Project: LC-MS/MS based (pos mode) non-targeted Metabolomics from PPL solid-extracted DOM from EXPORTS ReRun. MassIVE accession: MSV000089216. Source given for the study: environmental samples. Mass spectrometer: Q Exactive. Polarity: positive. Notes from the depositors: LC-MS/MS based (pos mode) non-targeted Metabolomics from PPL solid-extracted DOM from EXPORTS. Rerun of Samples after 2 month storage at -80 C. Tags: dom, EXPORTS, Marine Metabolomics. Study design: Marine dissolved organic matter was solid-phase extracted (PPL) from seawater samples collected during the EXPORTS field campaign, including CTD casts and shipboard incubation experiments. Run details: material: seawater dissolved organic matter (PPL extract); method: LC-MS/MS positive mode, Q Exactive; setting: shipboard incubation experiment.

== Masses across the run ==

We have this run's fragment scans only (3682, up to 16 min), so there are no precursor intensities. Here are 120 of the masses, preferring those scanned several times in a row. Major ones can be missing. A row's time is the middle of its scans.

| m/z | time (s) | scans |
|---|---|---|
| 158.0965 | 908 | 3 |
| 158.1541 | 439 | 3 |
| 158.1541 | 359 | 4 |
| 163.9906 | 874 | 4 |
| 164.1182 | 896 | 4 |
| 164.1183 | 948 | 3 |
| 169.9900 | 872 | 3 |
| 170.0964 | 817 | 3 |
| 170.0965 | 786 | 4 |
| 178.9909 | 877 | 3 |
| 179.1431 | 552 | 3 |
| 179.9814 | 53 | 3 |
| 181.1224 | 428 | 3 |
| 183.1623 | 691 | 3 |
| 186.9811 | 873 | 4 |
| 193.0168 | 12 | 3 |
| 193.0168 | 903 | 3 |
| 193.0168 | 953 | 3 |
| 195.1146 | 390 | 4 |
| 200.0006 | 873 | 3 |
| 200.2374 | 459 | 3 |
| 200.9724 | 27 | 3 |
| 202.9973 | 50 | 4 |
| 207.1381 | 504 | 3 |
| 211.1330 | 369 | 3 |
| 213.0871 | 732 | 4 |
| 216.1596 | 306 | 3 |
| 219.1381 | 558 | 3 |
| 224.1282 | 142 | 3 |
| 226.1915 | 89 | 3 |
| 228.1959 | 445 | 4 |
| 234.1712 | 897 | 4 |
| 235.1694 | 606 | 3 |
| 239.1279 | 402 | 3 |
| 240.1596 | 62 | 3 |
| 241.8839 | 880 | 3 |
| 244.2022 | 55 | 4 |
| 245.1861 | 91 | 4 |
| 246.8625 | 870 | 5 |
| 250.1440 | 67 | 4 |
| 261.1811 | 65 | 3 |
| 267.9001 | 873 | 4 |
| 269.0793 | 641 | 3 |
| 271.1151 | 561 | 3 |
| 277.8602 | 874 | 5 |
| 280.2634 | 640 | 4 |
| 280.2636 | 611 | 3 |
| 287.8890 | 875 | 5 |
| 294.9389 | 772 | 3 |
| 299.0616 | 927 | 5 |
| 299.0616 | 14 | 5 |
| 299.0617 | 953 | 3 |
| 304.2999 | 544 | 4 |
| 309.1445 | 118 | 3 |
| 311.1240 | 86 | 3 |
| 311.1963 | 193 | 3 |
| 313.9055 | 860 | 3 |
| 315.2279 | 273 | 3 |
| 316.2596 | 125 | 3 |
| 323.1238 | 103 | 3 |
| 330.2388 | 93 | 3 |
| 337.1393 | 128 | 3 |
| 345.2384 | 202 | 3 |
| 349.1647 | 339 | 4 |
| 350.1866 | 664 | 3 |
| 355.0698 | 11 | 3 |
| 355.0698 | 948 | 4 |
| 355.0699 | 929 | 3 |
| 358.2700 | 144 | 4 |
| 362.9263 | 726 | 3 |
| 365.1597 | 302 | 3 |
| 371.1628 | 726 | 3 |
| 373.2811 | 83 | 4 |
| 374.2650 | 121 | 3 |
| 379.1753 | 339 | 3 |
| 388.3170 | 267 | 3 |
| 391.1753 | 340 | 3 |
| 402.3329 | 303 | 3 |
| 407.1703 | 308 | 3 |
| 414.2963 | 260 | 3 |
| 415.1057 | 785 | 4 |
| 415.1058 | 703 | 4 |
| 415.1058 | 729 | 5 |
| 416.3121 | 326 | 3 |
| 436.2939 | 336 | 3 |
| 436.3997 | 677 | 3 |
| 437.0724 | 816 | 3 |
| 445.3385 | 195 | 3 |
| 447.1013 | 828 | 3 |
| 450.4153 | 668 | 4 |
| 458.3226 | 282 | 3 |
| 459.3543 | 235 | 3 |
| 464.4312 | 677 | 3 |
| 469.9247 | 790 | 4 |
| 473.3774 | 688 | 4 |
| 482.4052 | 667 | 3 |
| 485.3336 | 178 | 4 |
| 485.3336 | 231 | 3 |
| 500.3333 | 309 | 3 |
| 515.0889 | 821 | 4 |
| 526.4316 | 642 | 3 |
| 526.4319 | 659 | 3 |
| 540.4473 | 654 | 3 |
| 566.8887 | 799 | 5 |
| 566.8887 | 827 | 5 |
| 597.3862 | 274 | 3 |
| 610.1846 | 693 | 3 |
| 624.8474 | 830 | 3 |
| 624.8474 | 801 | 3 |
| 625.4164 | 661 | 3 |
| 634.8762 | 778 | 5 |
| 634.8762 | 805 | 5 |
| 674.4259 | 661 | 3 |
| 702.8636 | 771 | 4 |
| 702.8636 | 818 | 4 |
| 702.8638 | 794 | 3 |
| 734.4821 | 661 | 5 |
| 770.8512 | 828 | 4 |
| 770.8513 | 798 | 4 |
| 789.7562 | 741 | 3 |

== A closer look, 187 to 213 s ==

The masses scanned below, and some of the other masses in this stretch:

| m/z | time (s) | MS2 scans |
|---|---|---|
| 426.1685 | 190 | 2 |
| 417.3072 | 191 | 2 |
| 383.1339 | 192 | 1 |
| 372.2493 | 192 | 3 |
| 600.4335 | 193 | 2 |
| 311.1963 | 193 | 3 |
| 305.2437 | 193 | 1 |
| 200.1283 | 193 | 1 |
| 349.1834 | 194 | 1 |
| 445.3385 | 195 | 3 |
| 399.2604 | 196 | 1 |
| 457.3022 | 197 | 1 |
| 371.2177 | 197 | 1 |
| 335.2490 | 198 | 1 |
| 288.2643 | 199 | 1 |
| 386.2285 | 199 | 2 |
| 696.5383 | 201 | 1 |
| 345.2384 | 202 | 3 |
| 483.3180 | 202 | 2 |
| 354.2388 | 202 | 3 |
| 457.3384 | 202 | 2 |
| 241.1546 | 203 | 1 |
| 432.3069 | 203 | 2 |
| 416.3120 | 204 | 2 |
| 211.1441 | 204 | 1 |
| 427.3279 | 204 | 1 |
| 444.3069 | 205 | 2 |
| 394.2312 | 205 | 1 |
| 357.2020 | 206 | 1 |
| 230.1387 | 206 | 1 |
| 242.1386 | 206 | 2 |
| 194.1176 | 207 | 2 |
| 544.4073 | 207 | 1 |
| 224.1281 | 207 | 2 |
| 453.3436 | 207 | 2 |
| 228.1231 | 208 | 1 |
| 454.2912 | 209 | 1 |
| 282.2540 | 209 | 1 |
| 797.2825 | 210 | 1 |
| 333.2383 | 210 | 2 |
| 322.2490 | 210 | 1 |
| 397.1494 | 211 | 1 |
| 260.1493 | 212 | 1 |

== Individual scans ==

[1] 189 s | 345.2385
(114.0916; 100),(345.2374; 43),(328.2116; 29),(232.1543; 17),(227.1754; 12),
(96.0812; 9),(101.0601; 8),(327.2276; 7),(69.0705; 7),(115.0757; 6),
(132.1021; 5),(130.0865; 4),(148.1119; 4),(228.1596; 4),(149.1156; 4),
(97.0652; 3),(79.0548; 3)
Likely formula C17H32N2O5 ([M+H]+, ion C17H33N2O5+).
Fragment ions: 69.0705: C5H9+; 96.0812: C6H10N+; 101.0601: C5H9O2+; 114.0916: C6H12NO+; 115.0757: C6H11O2+; 130.0865: C6H12NO2+; 132.1021: C6H14NO2+; 148.1119: C10H14N+; 227.1754: C12H23N2O2+; 228.1596: C12H22NO3+; 232.1543: C11H22NO4+; 345.2374: precursor

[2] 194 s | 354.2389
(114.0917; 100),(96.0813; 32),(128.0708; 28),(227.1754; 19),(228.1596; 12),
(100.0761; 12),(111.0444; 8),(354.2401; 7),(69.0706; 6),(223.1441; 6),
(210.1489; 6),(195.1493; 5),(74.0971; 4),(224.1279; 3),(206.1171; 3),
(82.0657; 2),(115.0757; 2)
Likely formula C18H31N3O4 ([M+H]+, ion C18H32N3O4+).
Ranked candidates for C18H31N3O4 [M+H]+: O=C1CCCCCNC(=O)CCCCC(=O)NC(=O)CCCCCN1 (in silico) (0.17); other (0.83)
Fragment ions: 69.0706: C5H9+; 74.0971: C4H12N+; 96.0813: C6H10N+; 100.0761: C5H10NO+; 111.0444: C6H7O2+; 114.0917: C6H12NO+; 128.0708: C6H10NO2+; 195.1493: C11H19N2O+; 210.1489: C12H20NO2+; 223.1441: C12H19N2O2+; 227.1754: C12H23N2O2+; 228.1596: C12H22NO3+; 354.2401: precursor

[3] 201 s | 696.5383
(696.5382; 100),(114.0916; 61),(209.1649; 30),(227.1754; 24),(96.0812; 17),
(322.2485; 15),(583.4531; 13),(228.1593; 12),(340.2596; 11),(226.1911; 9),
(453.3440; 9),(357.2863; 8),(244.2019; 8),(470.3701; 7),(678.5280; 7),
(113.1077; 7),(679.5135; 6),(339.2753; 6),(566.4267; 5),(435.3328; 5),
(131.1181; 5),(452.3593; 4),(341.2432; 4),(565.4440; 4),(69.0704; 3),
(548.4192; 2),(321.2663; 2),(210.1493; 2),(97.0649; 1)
Likely formula C36H69N7O6 ([M+H]+, ion C36H70N7O6+).
Ranked candidates: NCCCCCC(=O)NCCCCCC(=O)NCCCCCC(=O)NCCCCCC(=O)NCCCCCC(=O)NCCCCCC(N)=O as [M+H]+ (in silico) (0.19); O=C1CCCCCNC(=O)CCCCCNC(=O)CCCCCNC(=O)CCCCCNC(=O)CCCCCNC(=O)CCCCCN1 as [M+NH4]+ (0.03); other (0.78)
Fragment ions: 69.0704: C5H9+; 96.0812: C6H10N+; 113.1077: C6H13N2+; 114.0916: C6H12NO+; 131.1181: C6H15N2O+; 209.1649: C12H21N2O+; 227.1754: C12H23N2O2+; 228.1593: C12H22NO3+; 244.2019: C12H26N3O2+; 322.2485: C16H30N6O+•; 340.2596: C18H34N3O3+; 357.2863: C18H37N4O3+; 453.3440: C24H45N4O4+; 565.4440: C30H57N6O4+; 678.5280: C36H68N7O5+ loss of H2O; 679.5135: C36H67N6O6+ loss of NH3; 696.5382: precursor

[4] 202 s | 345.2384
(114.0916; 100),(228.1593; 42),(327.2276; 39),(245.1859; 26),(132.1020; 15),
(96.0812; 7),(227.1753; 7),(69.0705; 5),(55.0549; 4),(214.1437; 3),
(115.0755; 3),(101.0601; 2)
Likely formula C17H32N2O5 ([M+H]+, ion C17H33N2O5+). Likely class: Fatty Acyls.
Fragment ions: 69.0705: C5H9+; 96.0812: C6H10N+; 114.0916: C6H12NO+; 132.1020: C6H14NO2+; 227.1753: C12H23N2O2+; 228.1593: C12H22NO3+; 245.1859: C12H25N2O3+

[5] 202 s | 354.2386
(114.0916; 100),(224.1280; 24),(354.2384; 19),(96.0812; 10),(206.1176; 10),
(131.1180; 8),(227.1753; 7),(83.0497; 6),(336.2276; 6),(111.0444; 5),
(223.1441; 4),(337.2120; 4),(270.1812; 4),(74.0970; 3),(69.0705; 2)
Composition C18H32N3O4+; not identified further.
Fragment ions: 83.0497: C5H7O+; 96.0812: C6H10N+; 111.0444: C6H7O2+; 114.0916: C6H12NO+; 131.1180: C6H15N2O+; 206.1176: C12H16NO2+; 224.1280: C12H18NO3+; 227.1753: C12H23N2O2+; 354.2384: precursor

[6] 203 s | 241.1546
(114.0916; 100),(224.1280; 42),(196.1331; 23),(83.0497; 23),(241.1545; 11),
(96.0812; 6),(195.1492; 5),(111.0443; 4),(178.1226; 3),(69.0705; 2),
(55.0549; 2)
Composition C12H21N2O3+; not identified further.
Ranked candidates for C12H20N2O3 [M+H]+: O=C1CCCCC(=O)NC(=O)CCCCCN1 (in silico) (0.13); other (0.87)
Fragment ions: 83.0497: C5H7O+; 96.0812: C6H10N+; 111.0443: C6H7O2+; 114.0916: C6H12NO+; 195.1492: C11H19N2O+ loss of CH2O2; 196.1331: C11H18NO2+ loss of CH3NO; 224.1280: C12H18NO3+ loss of NH3; 241.1545: precursor

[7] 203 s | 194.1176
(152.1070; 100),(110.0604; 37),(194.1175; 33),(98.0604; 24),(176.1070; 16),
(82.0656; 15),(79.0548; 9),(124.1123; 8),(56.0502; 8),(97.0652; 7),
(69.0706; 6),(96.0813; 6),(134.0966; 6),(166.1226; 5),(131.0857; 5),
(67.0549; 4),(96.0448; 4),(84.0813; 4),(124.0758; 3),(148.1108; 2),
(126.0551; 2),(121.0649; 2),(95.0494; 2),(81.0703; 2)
Composition C11H16NO2+; not identified further.
Fragment ions: 56.0502: C3H6N+; 67.0549: C5H7+; 69.0706: C5H9+; 79.0548: C6H7+; 82.0656: C5H8N+; 96.0448: C5H6NO+ loss of C6H10O; 96.0813: C6H10N+ loss of C5H6O2; 97.0652: C6H9O+ loss of C5H7NO; 98.0604: C5H8NO+ loss of C6H8O; 110.0604: C6H8NO+ loss of C5H8O; 124.1123: C8H14N+ loss of C3H2O2; 131.0857: C10H11+ loss of CH5NO2; 134.0966: C9H12N+ loss of C2H4O2; 152.1070: C9H14NO+ loss of C2H2O; 166.1226: C10H16NO+ loss of CO; 176.1070: C11H14NO+ loss of H2O; 194.1175: precursor

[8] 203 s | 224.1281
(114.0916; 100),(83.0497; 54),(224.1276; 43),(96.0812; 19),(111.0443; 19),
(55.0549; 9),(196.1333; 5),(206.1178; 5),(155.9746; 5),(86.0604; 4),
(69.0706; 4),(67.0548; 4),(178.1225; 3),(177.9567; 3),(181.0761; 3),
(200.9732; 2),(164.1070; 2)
Composition C12H18NO3+; not identified further.
Fragment ions: 55.0549: C4H7+; 69.0706: C5H9+; 83.0497: C5H7O+; 86.0604: C4H8NO+; 96.0812: C6H10N+; 111.0443: C6H7O2+; 114.0916: C6H12NO+; 196.1333: C11H18NO2+ loss of CO; 206.1178: C12H16NO2+ loss of H2O; 224.1276: precursor

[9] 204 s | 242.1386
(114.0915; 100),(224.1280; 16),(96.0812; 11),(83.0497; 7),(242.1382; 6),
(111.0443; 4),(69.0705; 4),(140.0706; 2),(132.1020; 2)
Composition C12H20NO4+; not identified further.
Ranked candidates: 6-(5-carboxypentylamino)-6-oxohexanoic acid, O=C(O)CCCCCNC(=O)CCCCC(=O)O as [M+H-H2O]+ (0.22); 6-(2,7-dioxoazepan-1-yl)hexanoic acid, O=C(O)CCCCCN1C(=O)CCCCC1=O as [M+H]+ (0.05); other (0.73)
Fragment ions: 83.0497: C5H7O+; 96.0812: C6H10N+; 111.0443: C6H7O2+; 114.0915: C6H12NO+; 224.1280: C12H18NO3+ loss of H2O; 242.1382: precursor

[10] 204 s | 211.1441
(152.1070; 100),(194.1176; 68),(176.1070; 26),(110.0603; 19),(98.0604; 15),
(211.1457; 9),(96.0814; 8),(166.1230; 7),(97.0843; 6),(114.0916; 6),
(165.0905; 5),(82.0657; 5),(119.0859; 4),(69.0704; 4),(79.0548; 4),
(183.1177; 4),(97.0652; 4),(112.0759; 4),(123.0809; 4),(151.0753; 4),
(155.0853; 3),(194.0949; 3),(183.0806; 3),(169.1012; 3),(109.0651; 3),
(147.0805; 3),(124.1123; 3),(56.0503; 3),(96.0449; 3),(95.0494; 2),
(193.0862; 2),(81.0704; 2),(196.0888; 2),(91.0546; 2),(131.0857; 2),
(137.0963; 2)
Composition C11H19N2O2+; not identified further.
Fragment ions: 69.0704: C5H9+; 79.0548: C6H7+; 82.0657: C5H8N+; 96.0814: C6H10N+; 98.0604: C5H8NO+; 110.0603: C6H8NO+; 114.0916: C6H12NO+ loss of C5H7NO; 119.0859: C9H11+ loss of C2H8N2O2; 152.1070: C9H14NO+ loss of C2H5NO; 166.1230: C10H16NO+ loss of CH3NO; 176.1070: C11H14NO+ loss of H2O + NH3; 194.1176: C11H16NO2+ loss of NH3; 211.1457: precursor

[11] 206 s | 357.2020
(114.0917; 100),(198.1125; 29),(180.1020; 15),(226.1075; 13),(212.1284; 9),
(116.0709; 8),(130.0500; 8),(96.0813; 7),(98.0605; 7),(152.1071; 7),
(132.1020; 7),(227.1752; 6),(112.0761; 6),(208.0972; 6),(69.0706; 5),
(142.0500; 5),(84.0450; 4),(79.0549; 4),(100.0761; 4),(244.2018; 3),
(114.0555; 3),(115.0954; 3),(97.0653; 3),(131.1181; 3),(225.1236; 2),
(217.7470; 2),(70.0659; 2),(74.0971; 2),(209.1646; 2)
Likely formula C17H28N2O6 ([M+H]+, ion C17H29N2O6+).
Fragment ions: 69.0706: C5H9+; 84.0450: C4H6NO+; 96.0813: C6H10N+; 98.0605: C5H8NO+; 112.0761: C6H10NO+; 114.0917: C6H12NO+; 116.0709: C5H10NO2+; 130.0500: C5H8NO3+; 132.1020: C6H14NO2+; 142.0500: C6H8NO3+; 152.1071: C9H14NO+; 180.1020: C10H14NO2+; 198.1125: C10H16NO3+; 208.0972: C11H14NO3+; 212.1284: C11H18NO3+; 226.1075: C11H16NO4+; 227.1752: C12H23N2O2+

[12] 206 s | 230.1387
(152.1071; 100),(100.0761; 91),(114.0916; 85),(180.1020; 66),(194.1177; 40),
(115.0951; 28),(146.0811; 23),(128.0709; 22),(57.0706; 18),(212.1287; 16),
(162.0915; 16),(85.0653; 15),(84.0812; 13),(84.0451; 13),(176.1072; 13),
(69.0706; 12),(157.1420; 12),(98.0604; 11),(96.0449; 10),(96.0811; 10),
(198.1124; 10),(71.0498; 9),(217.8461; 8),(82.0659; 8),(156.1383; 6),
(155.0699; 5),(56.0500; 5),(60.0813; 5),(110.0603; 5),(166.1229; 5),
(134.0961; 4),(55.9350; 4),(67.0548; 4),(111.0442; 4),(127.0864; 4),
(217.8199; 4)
Likely formula C11H19NO4 ([M+H]+, ion C11H20NO4+).
Fragment ions: 56.0500: C3H6N+; 57.0706: C4H9+; 60.0813: C3H10N+; 67.0548: C5H7+; 69.0706: C5H9+; 71.0498: C4H7O+; 82.0659: C5H8N+; 84.0451: C4H6NO+; 84.0812: C5H10N+; 85.0653: C5H9O+; 96.0449: C5H6NO+; 96.0811: C6H10N+; 98.0604: C5H8NO+; 100.0761: C5H10NO+; 110.0603: C6H8NO+; 114.0916: C6H12NO+; 128.0709: C6H10NO2+; 134.0961: C9H12N+; 146.0811: C6H12NO3+ loss of C5H8O; 152.1071: C9H14NO+ loss of C2H6O3; 155.0699: C8H11O3+ loss of C3H9NO; 156.1383: C9H18NO+ loss of C2H2O3; 162.0915: C10H12NO+; 166.1229: C10H16NO+ loss of CH2O2 + H2O; 176.1072: C11H14NO+ loss of 3 H2O; 180.1020: C10H14NO2+; 194.1177: C11H16NO2+ loss of 2 H2O; 198.1124: C10H16NO3+ loss of CH4O; 212.1287: C11H18NO3+ loss of H2O

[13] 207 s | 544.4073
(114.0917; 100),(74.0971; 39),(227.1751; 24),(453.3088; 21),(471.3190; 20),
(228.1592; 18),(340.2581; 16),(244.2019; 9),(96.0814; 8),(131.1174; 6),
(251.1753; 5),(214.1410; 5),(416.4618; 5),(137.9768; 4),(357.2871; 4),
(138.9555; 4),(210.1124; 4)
By mass alone: 114.0917 C6H12NO+, 96.0814 C6H10N+, 74.0971 C4H12N+.

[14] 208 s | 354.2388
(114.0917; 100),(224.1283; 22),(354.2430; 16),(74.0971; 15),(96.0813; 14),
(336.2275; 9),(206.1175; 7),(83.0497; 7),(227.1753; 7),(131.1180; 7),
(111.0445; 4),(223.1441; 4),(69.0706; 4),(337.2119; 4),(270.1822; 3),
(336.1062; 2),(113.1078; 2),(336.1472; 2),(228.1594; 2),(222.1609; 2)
Composition C18H32N3O4+; not identified further.
Fragment ions: 74.0971: C4H12N+; 83.0497: C5H7O+; 96.0813: C6H10N+; 111.0445: C6H7O2+; 114.0917: C6H12NO+; 131.1180: C6H15N2O+; 206.1175: C12H16NO2+; 223.1441: C12H19N2O2+; 224.1283: C12H18NO3+; 227.1753: C12H23N2O2+; 354.2430: precursor

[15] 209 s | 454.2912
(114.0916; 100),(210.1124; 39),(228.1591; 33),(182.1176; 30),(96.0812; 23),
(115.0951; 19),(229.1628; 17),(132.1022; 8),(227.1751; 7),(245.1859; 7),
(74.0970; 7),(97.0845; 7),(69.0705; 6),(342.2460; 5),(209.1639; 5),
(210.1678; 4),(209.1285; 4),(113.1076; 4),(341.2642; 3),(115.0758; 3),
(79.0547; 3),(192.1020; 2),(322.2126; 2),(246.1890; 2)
Likely formula C23H39N3O6 ([M+H]+, ion C23H40N3O6+).
Ranked candidates for C23H39N3O6 [M+H]+: CC1CC(=O)N(CCCCCC(=O)NCCCCCC(=O)NCCCCCC(=O)O)C1=O (in silico) (0.11); other (0.89)
Fragment ions: 69.0705: C5H9+; 74.0970: C4H12N+; 96.0812: C6H10N+; 114.0916: C6H12NO+; 132.1022: C6H14NO2+; 182.1176: C10H16NO2+; 209.1285: C11H17N2O2+; 210.1124: C11H16NO3+; 245.1859: C12H25N2O3+

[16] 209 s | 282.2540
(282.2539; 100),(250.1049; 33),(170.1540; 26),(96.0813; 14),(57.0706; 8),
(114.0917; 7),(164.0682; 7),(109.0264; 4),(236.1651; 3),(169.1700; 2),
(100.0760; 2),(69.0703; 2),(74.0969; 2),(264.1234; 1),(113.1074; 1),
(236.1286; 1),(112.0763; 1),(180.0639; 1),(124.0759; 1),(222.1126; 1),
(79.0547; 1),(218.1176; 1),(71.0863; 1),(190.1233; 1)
By mass alone: 170.1540 C10H20NO+, 114.0917 C6H12NO+, 100.0760 C5H10NO+, 96.0813 C6H10N+, 69.0703 C5H9+.

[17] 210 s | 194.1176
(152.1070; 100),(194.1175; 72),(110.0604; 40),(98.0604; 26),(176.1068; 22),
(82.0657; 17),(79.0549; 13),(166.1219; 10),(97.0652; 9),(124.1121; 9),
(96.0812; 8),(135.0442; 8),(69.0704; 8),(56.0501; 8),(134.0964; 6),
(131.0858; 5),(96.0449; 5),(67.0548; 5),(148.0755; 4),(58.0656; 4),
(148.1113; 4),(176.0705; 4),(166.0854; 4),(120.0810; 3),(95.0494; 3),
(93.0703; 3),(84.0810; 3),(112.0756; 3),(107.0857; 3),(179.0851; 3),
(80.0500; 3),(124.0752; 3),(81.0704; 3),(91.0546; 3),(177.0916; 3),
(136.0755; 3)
Composition C11H16NO2+; not identified further.
Fragment ions: 56.0501: C3H6N+; 58.0656: C3H8N+; 67.0548: C5H7+; 69.0704: C5H9+; 79.0549: C6H7+; 82.0657: C5H8N+; 96.0449: C5H6NO+ loss of C6H10O; 96.0812: C6H10N+ loss of C5H6O2; 97.0652: C6H9O+ loss of C5H7NO; 98.0604: C5H8NO+ loss of C6H8O; 110.0604: C6H8NO+ loss of C5H8O; 124.1121: C8H14N+ loss of C3H2O2; 131.0858: C10H11+ loss of CH5NO2; 134.0964: C9H12N+ loss of C2H4O2; 135.0442: C8H7O2+ loss of C3H9N; 148.0755: C9H10NO+ loss of C2H6O; 152.1070: C9H14NO+ loss of C2H2O; 176.1068: C11H14NO+ loss of H2O; 194.1175: precursor

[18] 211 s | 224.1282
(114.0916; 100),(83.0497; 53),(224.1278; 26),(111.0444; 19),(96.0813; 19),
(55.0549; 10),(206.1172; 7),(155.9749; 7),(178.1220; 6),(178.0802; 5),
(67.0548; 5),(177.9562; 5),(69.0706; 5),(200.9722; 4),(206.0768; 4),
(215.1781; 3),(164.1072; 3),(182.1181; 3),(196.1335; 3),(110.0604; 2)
Composition C12H18NO3+; not identified further.
Fragment ions: 55.0549: C4H7+; 67.0548: C5H7+; 69.0706: C5H9+; 83.0497: C5H7O+; 96.0813: C6H10N+; 111.0444: C6H7O2+; 114.0916: C6H12NO+; 224.1278: precursor

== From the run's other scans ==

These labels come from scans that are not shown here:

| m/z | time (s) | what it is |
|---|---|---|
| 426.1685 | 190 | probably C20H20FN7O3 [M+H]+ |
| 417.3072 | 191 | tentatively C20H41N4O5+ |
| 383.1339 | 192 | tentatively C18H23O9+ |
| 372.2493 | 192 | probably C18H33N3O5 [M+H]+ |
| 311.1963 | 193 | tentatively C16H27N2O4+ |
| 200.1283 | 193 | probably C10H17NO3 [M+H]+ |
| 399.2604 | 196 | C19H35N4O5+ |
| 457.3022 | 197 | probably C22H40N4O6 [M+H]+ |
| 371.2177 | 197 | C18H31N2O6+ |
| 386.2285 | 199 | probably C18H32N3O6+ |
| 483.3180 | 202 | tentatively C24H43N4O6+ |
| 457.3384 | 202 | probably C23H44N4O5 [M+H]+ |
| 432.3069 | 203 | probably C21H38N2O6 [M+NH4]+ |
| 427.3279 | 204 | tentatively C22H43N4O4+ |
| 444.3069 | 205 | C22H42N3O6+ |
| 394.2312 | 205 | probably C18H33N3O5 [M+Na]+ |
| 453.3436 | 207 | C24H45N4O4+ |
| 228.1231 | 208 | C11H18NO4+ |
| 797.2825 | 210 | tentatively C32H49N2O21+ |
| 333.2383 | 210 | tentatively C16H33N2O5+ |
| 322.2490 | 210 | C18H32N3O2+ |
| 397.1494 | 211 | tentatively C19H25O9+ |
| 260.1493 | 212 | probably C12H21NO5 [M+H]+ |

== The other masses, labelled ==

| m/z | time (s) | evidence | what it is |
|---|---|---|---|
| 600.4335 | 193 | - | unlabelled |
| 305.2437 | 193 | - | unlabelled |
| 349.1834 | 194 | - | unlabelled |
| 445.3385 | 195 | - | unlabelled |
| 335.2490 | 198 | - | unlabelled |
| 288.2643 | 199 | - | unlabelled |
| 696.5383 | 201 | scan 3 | probably C36H69N7O6 [M+H]+ |
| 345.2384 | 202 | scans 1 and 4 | probably C17H32N2O5 [M+H]+ |
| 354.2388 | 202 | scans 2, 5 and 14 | probably C18H31N3O4 [M+H]+ |
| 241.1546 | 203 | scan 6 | C12H21N2O3+ |
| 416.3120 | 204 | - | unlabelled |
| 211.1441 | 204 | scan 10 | C11H19N2O2+ |
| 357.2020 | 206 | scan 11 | probably C17H28N2O6 [M+H]+ |
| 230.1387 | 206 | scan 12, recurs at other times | probably C11H19NO4 [M+H]+ (perhaps background, or a peak's tail) |
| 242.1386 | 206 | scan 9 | C12H20NO4+ |
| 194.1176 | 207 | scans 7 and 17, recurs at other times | C11H16NO2+ (perhaps background, or a peak's tail) |
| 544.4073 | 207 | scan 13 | unlabelled |
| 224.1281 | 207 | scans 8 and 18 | C12H18NO3+ |
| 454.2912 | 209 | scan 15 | probably C23H39N3O6 [M+H]+ |
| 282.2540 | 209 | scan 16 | unlabelled |